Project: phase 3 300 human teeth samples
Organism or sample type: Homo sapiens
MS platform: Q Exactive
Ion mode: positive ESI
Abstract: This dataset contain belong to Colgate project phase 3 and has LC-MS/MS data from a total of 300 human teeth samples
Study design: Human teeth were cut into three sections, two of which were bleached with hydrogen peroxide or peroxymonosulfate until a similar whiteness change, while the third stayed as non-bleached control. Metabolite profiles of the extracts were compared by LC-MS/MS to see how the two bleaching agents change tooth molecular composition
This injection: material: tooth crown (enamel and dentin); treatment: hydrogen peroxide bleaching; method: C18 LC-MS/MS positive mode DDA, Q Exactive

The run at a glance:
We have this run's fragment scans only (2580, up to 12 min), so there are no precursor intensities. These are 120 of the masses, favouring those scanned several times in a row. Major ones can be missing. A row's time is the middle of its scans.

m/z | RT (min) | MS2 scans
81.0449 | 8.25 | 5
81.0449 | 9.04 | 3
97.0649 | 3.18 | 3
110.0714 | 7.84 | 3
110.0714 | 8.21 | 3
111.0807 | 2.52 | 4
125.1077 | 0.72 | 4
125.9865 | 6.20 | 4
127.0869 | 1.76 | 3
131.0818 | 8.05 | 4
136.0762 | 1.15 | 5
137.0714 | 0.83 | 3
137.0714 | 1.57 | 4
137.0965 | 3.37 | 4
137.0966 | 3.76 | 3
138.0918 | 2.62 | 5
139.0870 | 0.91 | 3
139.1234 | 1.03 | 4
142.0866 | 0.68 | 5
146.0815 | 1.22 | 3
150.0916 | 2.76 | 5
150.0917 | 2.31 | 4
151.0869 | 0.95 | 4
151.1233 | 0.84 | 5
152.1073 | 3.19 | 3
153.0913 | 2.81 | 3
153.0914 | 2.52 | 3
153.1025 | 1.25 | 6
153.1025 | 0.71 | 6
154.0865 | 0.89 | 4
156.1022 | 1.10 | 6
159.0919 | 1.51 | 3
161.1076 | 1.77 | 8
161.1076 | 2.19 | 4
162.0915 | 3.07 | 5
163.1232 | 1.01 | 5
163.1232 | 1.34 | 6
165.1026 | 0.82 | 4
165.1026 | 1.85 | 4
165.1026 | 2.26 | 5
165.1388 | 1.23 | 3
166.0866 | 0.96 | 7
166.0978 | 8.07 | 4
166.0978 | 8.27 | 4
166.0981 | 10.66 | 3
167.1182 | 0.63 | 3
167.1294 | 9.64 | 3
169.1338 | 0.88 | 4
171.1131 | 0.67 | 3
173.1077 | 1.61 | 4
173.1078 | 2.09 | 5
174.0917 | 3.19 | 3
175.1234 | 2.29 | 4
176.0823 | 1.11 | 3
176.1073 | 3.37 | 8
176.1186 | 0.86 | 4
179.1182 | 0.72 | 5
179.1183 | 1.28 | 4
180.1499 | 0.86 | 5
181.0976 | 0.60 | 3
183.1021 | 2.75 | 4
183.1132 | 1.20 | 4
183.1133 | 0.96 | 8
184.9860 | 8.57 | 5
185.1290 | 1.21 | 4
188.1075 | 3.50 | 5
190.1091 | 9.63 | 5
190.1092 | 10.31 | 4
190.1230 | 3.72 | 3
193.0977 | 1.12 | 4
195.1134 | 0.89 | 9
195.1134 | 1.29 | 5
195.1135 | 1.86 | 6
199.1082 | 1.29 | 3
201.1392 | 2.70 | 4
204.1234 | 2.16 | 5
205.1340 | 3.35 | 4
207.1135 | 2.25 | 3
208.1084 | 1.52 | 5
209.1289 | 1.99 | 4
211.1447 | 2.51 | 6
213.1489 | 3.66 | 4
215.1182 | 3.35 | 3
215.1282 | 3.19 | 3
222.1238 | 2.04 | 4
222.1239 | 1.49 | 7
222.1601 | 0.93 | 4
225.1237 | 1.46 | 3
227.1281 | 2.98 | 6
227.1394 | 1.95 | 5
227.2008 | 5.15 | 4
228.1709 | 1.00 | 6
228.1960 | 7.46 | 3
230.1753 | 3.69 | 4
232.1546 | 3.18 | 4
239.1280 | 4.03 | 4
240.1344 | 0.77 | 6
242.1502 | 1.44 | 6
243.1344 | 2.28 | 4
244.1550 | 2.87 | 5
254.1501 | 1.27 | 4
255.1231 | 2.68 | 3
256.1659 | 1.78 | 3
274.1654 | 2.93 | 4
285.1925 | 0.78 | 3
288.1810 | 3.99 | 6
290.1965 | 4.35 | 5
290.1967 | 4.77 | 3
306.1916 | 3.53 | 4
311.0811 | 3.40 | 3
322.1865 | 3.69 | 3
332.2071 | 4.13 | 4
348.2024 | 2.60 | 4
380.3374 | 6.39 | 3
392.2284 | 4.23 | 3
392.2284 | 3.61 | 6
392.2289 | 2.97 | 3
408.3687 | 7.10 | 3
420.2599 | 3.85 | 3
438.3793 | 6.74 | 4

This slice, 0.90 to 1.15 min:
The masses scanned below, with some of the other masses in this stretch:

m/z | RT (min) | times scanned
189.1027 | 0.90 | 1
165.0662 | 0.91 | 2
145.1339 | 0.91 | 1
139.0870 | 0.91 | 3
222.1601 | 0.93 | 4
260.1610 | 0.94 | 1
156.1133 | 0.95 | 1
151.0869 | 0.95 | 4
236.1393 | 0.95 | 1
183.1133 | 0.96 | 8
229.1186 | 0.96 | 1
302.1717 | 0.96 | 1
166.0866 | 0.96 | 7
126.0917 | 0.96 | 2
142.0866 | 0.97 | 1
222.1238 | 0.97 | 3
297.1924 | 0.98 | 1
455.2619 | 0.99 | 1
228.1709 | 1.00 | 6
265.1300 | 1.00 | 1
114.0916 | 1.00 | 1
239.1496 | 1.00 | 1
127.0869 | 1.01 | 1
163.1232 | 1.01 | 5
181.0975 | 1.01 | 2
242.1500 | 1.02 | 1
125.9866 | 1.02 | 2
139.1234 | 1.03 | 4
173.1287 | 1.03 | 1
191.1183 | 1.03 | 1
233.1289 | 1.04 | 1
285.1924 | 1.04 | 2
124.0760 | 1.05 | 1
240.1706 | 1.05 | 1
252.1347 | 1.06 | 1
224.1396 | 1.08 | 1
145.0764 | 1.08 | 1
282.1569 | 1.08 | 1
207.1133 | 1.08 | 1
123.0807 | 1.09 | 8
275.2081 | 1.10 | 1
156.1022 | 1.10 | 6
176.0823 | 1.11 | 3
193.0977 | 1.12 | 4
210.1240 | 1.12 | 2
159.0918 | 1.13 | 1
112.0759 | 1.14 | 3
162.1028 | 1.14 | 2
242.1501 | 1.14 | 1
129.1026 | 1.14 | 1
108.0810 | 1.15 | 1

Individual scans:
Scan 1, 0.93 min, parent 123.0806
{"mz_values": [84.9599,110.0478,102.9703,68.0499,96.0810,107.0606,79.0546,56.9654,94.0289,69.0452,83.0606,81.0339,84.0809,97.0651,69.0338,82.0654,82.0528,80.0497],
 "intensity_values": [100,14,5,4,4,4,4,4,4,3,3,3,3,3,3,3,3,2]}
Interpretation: The ion is C8H11O+. Possibly formed in the source. Much of the strong signal is not assigned to this ion.

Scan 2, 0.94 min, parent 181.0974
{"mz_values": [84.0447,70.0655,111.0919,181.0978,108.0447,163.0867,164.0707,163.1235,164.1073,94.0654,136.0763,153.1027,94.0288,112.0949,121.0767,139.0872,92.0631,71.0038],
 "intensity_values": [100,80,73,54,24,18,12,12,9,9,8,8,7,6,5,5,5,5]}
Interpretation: The ion is C9H13N2O2+.
Peak formulas, by exact mass: 70.0655 C4H8N+; 84.0447 C4H6NO+ loss of C5H7NO; 94.0288 C5H4NO+ loss of C4H9NO; 94.0654 C6H8N+ loss of C3H5NO2; 108.0447 C6H6NO+ loss of C3H7NO; 111.0919 C6H11N2+ loss of C3H2O2; 121.0767 C7H9N2+ loss of C2H4O2; 136.0763 C8H10NO+ loss of CH3NO; 139.0872 C7H11N2O+ loss of C2H2O; 153.1027 C8H13N2O+ loss of CO; 163.0867 C9H11N2O+ loss of H2O; 164.0707 C9H10NO2+ loss of NH3; 181.0978 C9H13N2O2+ (precursor)

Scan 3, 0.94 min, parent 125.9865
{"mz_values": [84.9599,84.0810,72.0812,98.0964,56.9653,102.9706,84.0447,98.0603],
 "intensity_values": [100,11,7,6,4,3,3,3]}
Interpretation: Probably not a sample metabolite as such: calcium adduct ion, CaC3H4NO2+.

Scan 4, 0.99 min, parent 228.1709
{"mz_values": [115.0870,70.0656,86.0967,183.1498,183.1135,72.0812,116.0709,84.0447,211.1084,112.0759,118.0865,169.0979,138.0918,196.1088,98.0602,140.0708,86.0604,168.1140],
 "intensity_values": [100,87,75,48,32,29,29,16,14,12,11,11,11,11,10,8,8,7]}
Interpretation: The ion is C11H22N3O2+.
Peak formulas, by exact mass: 70.0656 C4H8N+; 72.0812 C4H10N+; 84.0447 C4H6NO+; 86.0604 C4H8NO+; 86.0967 C5H12N+; 98.0602 C5H8NO+; 112.0759 C6H10NO+; 115.0870 C5H11N2O+; 116.0709 C5H10NO2+; 118.0865 C5H12NO2+; 138.0918 C8H12NO+ loss of C3H10N2O; 140.0708 C7H10NO2+ loss of C4H12N2; 168.1140 C8H14N3O+ loss of C3H8O; 169.0979 C8H13N2O2+ loss of C3H9N; 183.1135 C9H15N2O2+ loss of C2H7N; 183.1498 C10H19N2O+ loss of CH3NO

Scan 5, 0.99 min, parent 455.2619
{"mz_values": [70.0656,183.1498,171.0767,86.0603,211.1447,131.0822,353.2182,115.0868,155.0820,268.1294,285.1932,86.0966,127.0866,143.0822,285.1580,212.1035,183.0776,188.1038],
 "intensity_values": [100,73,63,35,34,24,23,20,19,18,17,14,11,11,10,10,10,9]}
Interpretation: C20H35N6O6+; most likely C20H34N6O6 as [M+H]+. No structure assigned. Likely class: Polypeptides.
Peak formulas, by exact mass: 70.0656 C4H8N+; 86.0603 C4H8NO+; 86.0966 C5H12N+; 115.0868 C5H11N2O+; 127.0866 C6H11N2O+; 131.0822 C5H11N2O2+; 143.0822 C6H11N2O2+; 155.0820 C7H11N2O2+; 171.0767 C7H11N2O3+; 183.0776 C8H11N2O3+; 183.1498 C10H19N2O+; 188.1038 C7H14N3O3+; 211.1447 C11H19N2O2+; 212.1035 C9H14N3O3+; 268.1294 C12H18N3O4+; 285.1580 C14H23NO5+•; 285.1932 C13H25N4O3+; 353.2182 C17H29N4O4+

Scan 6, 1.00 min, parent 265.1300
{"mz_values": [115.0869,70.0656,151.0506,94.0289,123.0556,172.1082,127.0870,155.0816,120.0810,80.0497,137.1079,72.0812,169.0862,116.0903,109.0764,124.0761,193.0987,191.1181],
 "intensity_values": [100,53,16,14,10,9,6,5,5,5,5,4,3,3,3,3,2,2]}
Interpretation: C12H17N4O3+; most likely C12H16N4O3 as [M+H]+. No structure assigned. Likely class: Carboxylic acids and derivatives.
Peak formulas, by exact mass: 70.0656 C4H8N+; 72.0812 C4H10N+; 80.0497 C5H6N+; 94.0289 C5H4NO+; 115.0869 C5H11N2O+; 120.0810 C8H10N+; 123.0556 C6H7N2O+; 127.0870 C6H11N2O+; 137.1079 C8H13N2+; 151.0506 C7H7N2O2+; 155.0816 C7H11N2O2+; 172.1082 C7H14N3O2+ loss of C5H3NO

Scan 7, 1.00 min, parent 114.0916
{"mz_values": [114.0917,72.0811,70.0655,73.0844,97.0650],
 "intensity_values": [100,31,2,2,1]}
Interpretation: The ion is C6H12NO+.
Peak formulas, by exact mass: 70.0655 C4H8N+ loss of C2H4O; 72.0811 C4H10N+ loss of C2H2O; 114.0917 C6H12NO+ (precursor)

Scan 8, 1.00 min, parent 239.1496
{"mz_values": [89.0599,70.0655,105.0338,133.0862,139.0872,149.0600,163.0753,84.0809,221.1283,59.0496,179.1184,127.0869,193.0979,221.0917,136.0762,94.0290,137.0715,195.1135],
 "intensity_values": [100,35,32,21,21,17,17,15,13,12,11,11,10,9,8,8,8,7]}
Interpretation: Fragments with one fitting formula: 139.0872 C7H11N2O+, 137.0715 C7H9N2O+, 136.0762 C8H10NO+, 133.0862 C6H13O3+, 127.0869 C6H11N2O+, 94.0290 C5H4NO+, 89.0599 C4H9O2+, 84.0809 C5H10N+, 70.0655 C4H8N+, 59.0496 C3H7O+. Possible markers: 133.0862 (polyethylene glycol unit), 89.0599 (polyethylene glycol unit), 84.0809 (lysine or pipecolate immonium).

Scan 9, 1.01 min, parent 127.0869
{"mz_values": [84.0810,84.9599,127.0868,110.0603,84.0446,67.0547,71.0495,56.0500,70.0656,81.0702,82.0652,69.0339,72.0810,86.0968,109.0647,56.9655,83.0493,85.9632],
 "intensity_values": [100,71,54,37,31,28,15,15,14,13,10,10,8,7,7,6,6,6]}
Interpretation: Losses from the precursor: NH3 to 110.0603, HNCO to 84.0810, CH3NO to 82.0652. Fragments with one fitting formula: 110.0603 C6H8NO+, 84.0810 C5H10N+, 84.0446 C4H6NO+, 83.0493 C5H7O+, 82.0652 C5H8N+, 81.0702 C6H9+, 72.0810 C4H10N+, 71.0495 C4H7O+, 70.0656 C4H8N+, 69.0339 C4H5O+, 67.0547 C5H7+, 56.0500 C3H6N+. Possible markers: 84.0810 (lysine or pipecolate immonium), 84.0446 (glutamate or glutamine fragment).

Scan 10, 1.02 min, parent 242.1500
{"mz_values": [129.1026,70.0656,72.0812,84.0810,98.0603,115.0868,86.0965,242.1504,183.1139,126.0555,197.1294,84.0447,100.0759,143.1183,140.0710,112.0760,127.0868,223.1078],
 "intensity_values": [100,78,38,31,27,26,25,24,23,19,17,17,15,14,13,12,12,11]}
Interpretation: The ion is C11H20N3O3+. Likely class: Carboxylic acids and derivatives.
Peak formulas, by exact mass: 70.0656 C4H8N+; 72.0812 C4H10N+; 84.0447 C4H6NO+; 84.0810 C5H10N+; 86.0965 C5H12N+; 98.0603 C5H8NO+; 100.0759 C5H10NO+; 112.0760 C6H10NO+; 115.0868 C5H11N2O+; 126.0555 C6H8NO2+; 127.0868 C6H11N2O+; 129.1026 C6H13N2O+; 140.0710 C7H10NO2+; 143.1183 C7H15N2O+ loss of C4H5NO2; 183.1139 C9H15N2O2+ loss of C2H5NO; 197.1294 C10H17N2O2+ loss of CH3NO; 242.1504 C11H20N3O3+ (precursor)

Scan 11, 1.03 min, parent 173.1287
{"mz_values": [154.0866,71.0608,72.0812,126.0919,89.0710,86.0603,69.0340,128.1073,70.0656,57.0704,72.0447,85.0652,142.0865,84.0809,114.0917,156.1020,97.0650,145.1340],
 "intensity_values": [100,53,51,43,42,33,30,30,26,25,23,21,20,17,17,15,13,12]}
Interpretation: The ion is C8H17N2O2+.
Peak formulas, by exact mass: 57.0704 C4H9+; 69.0340 C4H5O+; 70.0656 C4H8N+; 71.0608 C3H7N2+; 72.0447 C3H6NO+; 72.0812 C4H10N+; 84.0809 C5H10N+ loss of C3H7NO2; 85.0652 C5H9O+ loss of C3H8N2O; 86.0603 C4H8NO+ loss of C4H9NO; 89.0710 C3H9N2O+ loss of C5H8O; 97.0650 C6H9O+ loss of C2H8N2O; 114.0917 C6H12NO+ loss of C2H5NO; 126.0919 C7H12NO+ loss of CH5NO; 128.1073 C7H14NO+ loss of CH3NO; 142.0865 C7H12NO2+ loss of CH5N; 145.1340 C7H17N2O+ loss of CO; 156.1020 C8H14NO2+ loss of NH3

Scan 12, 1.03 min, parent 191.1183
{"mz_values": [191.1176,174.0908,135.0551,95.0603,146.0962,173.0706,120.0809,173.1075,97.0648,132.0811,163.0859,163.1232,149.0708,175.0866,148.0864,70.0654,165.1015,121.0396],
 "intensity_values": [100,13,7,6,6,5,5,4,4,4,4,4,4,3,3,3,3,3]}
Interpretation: The ion is C11H15N2O+.
Peak formulas, by exact mass: 70.0654 C4H8N+; 95.0603 C5H7N2+ loss of C6H8O; 97.0648 C6H9O+ loss of C5H6N2; 120.0809 C8H10N+ loss of C3H5NO; 121.0396 C6H5N2O+ loss of C5H10; 132.0811 C9H10N+ loss of C2H5NO; 135.0551 C7H7N2O+ loss of C4H8; 146.0962 C10H12N+ loss of CH3NO; 149.0708 C8H9N2O+ loss of C3H6; 163.1232 C10H15N2+ loss of CO; 173.1075 C11H13N2+ loss of H2O; 175.0866 C10H11N2O+ loss of CH4; 191.1176 C11H15N2O+ (precursor)

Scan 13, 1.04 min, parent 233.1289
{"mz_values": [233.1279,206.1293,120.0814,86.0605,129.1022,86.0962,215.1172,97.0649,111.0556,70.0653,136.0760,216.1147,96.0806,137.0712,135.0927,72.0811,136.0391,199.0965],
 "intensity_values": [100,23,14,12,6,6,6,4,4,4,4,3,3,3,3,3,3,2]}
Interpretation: Tentative composition C13H17N2O2+.
Peak formulas, by exact mass: 70.0653 C4H8N+; 72.0811 C4H10N+; 86.0605 C4H8NO+; 86.0962 C5H12N+; 96.0806 C6H10N+; 97.0649 C6H9O+; 111.0556 C5H7N2O+; 120.0814 C8H10N+; 129.1022 C6H13N2O+; 135.0927 C8H11N2+ loss of C5H6O2; 136.0391 C7H6NO2+ loss of C6H11N; 136.0760 C8H10NO+ loss of C5H7NO; 137.0712 C7H9N2O+ loss of C6H8O; 233.1279 C13H17N2O2+ (precursor)

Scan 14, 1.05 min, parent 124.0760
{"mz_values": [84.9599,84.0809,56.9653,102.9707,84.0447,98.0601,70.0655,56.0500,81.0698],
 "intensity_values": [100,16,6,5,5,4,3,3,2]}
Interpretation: The ion is C7H10NO+. A better scan would help confirm this. Much of the strong signal is not assigned to this ion.

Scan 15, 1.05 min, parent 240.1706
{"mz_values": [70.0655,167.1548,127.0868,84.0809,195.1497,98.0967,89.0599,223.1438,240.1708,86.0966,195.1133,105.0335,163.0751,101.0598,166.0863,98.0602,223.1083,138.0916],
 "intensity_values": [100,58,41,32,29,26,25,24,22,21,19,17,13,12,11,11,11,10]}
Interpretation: The ion is C12H22N3O2+.
Peak formulas, by exact mass: 70.0655 C4H8N+; 84.0809 C5H10N+; 86.0966 C5H12N+; 98.0602 C5H8NO+; 98.0967 C6H12N+; 101.0598 C5H9O2+; 105.0335 C7H5O+; 127.0868 C6H11N2O+; 138.0916 C8H12NO+; 166.0863 C9H12NO2+ loss of C3H10N2; 167.1548 C10H19N2+ loss of C2H3NO2; 195.1133 C10H15N2O2+ loss of C2H7N; 195.1497 C11H19N2O+ loss of CH3NO; 223.1438 C12H19N2O2+ loss of NH3; 240.1708 C12H22N3O2+ (precursor)

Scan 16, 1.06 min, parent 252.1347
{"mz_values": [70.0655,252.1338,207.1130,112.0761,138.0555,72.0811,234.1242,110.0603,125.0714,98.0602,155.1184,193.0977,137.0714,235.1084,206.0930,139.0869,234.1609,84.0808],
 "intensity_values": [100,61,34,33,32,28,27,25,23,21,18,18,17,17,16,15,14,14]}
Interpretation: C12H18N3O3+; most likely C12H17N3O3 as [M+H]+. No structure assigned.
Peak formulas, by exact mass: 70.0655 C4H8N+; 72.0811 C4H10N+; 84.0808 C5H10N+; 98.0602 C5H8NO+; 110.0603 C6H8NO+; 112.0761 C6H10NO+; 125.0714 C6H9N2O+; 137.0714 C7H9N2O+; 138.0555 C7H8NO2+; 139.0869 C7H11N2O+; 155.1184 C8H15N2O+ loss of C4H3NO2; 193.0977 C10H13N2O2+ loss of C2H5NO; 206.0930 C10H12N3O2+ loss of C2H6O; 207.1130 C11H15N2O2+ loss of CH3NO; 234.1242 C12H16N3O2+ loss of H2O; 235.1084 C12H15N2O3+ loss of NH3; 252.1338 C12H18N3O3+ (precursor)

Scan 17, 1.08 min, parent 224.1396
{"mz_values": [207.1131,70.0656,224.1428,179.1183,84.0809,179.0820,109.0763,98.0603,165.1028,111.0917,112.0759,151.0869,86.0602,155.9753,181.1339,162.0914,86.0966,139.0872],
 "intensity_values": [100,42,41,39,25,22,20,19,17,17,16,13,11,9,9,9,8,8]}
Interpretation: The ion is C11H18N3O2+.
Peak formulas, by exact mass: 70.0656 C4H8N+; 84.0809 C5H10N+; 86.0602 C4H8NO+; 86.0966 C5H12N+; 98.0603 C5H8NO+; 109.0763 C6H9N2+; 111.0917 C6H11N2+; 112.0759 C6H10NO+; 139.0872 C7H11N2O+ loss of C4H7NO; 151.0869 C8H11N2O+ loss of C3H7NO; 162.0914 C10H12NO+ loss of CH6N2O; 165.1028 C9H13N2O+ loss of C2H5NO; 179.0820 C9H11N2O2+ loss of C2H7N; 179.1183 C10H15N2O+ loss of CH3NO; 181.1339 C10H17N2O+ loss of HNCO; 207.1131 C11H15N2O2+ loss of NH3

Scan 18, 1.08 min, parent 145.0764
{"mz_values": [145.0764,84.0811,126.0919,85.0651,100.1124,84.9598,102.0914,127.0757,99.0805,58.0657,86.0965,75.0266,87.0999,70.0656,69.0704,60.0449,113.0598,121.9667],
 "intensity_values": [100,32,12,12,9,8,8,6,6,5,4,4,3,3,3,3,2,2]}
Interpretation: Tentative composition C9H9N2+. A better scan would help confirm this.

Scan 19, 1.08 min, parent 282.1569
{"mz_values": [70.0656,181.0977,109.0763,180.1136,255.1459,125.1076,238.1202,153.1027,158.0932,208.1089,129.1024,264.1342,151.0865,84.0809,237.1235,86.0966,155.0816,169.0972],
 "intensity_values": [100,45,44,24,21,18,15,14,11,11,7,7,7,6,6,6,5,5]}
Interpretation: Losses from the precursor: HCN to 255.1459. Fragments with one fitting formula: 158.0932 C6H12N3O2+, 155.0816 C7H11N2O2+, 153.1027 C8H13N2O+, 151.0865 C8H11N2O+, 129.1024 C6H13N2O+, 125.1076 C7H13N2+, 109.0763 C6H9N2+, 86.0966 C5H12N+, 84.0809 C5H10N+, 70.0656 C4H8N+. Possible markers: 70.0656 (proline immonium). Tentative formulas, best first: C12H20N5O3+ 0.13.

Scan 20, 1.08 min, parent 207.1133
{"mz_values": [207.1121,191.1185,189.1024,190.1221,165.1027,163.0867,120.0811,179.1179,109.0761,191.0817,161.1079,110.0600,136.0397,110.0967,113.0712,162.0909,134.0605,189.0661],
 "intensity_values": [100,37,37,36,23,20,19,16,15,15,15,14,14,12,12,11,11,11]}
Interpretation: The ion is C11H15N2O2+.
Peak formulas, by exact mass: 109.0761 C6H9N2+ loss of C5H6O2; 110.0600 C6H8NO+ loss of C5H7NO; 110.0967 C7H12N+ loss of C4H3NO2; 113.0712 C5H9N2O+ loss of C6H6O; 120.0811 C8H10N+ loss of C3H5NO2; 134.0605 C8H8NO+ loss of C3H7NO; 136.0397 C7H6NO2+ loss of C4H9N; 161.1079 C10H13N2+ loss of CH2O2; 162.0909 C10H12NO+ loss of CH3NO; 163.0867 C9H11N2O+ loss of C2H4O; 165.1027 C9H13N2O+ loss of C2H2O; 179.1179 C10H15N2O+ loss of CO; 189.1024 C11H13N2O+ loss of H2O; 191.0817 C10H11N2O2+ loss of CH4; 207.1121 C11H15N2O2+ (precursor)

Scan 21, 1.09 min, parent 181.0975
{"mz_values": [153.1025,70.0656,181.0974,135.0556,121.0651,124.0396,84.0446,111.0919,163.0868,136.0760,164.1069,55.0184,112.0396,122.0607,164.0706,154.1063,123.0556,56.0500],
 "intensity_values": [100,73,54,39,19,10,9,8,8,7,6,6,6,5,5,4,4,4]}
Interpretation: The ion is C9H13N2O2+.
Peak formulas, by exact mass: 55.0184 C3H3O+; 70.0656 C4H8N+; 84.0446 C4H6NO+ loss of C5H7NO; 111.0919 C6H11N2+ loss of C3H2O2; 112.0396 C5H6NO2+ loss of C4H7N; 121.0651 C8H9O+ loss of CH4N2O; 122.0607 C7H8NO+ loss of C2H5NO; 124.0396 C6H6NO2+ loss of C3H7N; 135.0556 C7H7N2O+ loss of C2H6O; 136.0760 C8H10NO+ loss of CH3NO; 153.1025 C8H13N2O+ loss of CO; 163.0868 C9H11N2O+ loss of H2O; 164.0706 C9H10NO2+ loss of NH3; 181.0974 C9H13N2O2+ (precursor)

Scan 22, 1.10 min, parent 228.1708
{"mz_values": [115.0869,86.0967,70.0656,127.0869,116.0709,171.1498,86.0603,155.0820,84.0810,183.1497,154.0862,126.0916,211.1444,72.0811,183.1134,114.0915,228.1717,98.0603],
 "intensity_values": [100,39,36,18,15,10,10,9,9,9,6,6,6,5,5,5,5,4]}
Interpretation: The ion is C11H22N3O2+.
Peak formulas, by exact mass: 70.0656 C4H8N+; 72.0811 C4H10N+; 84.0810 C5H10N+; 86.0603 C4H8NO+; 86.0967 C5H12N+; 98.0603 C5H8NO+; 114.0915 C6H12NO+; 115.0869 C5H11N2O+; 116.0709 C5H10NO2+; 126.0916 C7H12NO+; 127.0869 C6H11N2O+; 154.0862 C8H12NO2+ loss of C3H10N2; 155.0820 C7H11N2O2+ loss of C4H11N; 171.1498 C9H19N2O+ loss of C2H3NO; 183.1134 C9H15N2O2+ loss of C2H7N; 183.1497 C10H19N2O+ loss of CH3NO; 211.1444 C11H19N2O2+ loss of NH3; 228.1717 C11H22N3O2+ (precursor)

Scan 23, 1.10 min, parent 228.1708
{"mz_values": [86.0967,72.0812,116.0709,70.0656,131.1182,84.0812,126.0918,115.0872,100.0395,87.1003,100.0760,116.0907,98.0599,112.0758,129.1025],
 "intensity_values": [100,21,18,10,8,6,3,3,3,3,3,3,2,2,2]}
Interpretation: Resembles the [M+H]+ spectrum of Leucylproline (CC(C)CC(N)C(=O)N1CCCC1C(=O)O, m/z 229.1547); the precursor differs by +HN -O. Likely C11H21N3O2, observed as [M+H]+. Likely change: O replaced by NH (such as acid to amide). The formula is firmer than the structure.
Peak formulas, by exact mass: 70.0656 C4H8N+; 72.0812 C4H10N+; 84.0812 C5H10N+; 86.0967 C5H12N+; 115.0872 C5H11N2O+; 116.0709 C5H10NO2+; 129.1025 C6H13N2O+ loss of C5H9NO; 131.1182 C6H15N2O+ loss of C5H7NO

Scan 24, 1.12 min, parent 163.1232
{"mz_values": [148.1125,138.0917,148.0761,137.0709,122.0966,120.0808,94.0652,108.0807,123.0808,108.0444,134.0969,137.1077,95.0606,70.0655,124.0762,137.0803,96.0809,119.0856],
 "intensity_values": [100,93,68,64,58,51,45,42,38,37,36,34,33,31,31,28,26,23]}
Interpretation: The ion is C10H15N2+.

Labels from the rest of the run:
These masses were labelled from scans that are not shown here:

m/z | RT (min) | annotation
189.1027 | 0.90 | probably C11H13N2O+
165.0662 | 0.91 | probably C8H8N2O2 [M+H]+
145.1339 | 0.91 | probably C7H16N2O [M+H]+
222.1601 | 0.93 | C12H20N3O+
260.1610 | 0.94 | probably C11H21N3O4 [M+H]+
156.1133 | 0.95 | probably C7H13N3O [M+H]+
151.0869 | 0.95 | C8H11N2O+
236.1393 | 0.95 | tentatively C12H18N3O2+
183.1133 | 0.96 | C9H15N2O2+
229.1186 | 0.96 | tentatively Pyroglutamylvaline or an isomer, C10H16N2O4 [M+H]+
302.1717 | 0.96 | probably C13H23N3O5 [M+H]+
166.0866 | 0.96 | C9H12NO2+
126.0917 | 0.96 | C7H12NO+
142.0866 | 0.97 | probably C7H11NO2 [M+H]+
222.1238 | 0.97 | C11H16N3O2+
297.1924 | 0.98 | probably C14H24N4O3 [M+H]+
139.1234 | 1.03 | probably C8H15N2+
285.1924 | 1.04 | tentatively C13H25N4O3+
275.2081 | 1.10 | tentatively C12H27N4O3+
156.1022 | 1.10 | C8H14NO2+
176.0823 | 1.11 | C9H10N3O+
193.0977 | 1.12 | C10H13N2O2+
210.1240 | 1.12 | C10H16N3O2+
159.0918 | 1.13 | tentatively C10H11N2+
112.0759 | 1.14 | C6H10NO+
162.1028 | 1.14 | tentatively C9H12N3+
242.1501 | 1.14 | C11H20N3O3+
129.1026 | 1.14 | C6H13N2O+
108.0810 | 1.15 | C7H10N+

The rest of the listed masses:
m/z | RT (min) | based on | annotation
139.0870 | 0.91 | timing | probably [M+H-NH3]+ of the molecule that gives 156.1133 (C7H13N3O)
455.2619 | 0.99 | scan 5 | probably C20H34N6O6 [M+H]+
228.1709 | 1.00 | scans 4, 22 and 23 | probably C11H21N3O2 [M+H]+
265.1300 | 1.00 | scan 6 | probably C12H16N4O3 [M+H]+
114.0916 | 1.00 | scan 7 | C6H12NO+
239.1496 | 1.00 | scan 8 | unknown
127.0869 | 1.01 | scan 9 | unknown
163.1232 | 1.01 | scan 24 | probably C10H15N2+
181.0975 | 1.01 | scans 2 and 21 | C9H13N2O2+
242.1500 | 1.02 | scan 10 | C11H20N3O3+
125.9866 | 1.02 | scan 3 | probably a calcium adduct ion
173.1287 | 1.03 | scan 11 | C8H17N2O2+
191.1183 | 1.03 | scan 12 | C11H15N2O+
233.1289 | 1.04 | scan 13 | tentatively C13H17N2O2+
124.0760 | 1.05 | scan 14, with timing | probably [M+H-H2O]+ of the molecule that gives 142.0866 (C7H11NO2)
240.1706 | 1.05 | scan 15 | C12H22N3O2+
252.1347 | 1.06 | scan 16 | probably C12H17N3O3 [M+H]+
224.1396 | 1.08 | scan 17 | C11H18N3O2+
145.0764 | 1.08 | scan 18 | tentatively C9H9N2+
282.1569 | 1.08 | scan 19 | unknown
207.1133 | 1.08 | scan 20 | C11H15N2O2+
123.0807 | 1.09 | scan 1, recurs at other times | probably C8H11O+ (the spectrum may be mixed) (perhaps background, or a peak's tail)

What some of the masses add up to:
- At 0.95 min, 2 masses probably come from one molecule, C7H13N3O: 156.1133 [M+H]+ and 139.0870 [M+H-NH3]+.
- At 0.97 min, 2 masses probably come from one molecule, C7H11NO2: 142.0866 [M+H]+ and 124.0760 [M+H-H2O]+.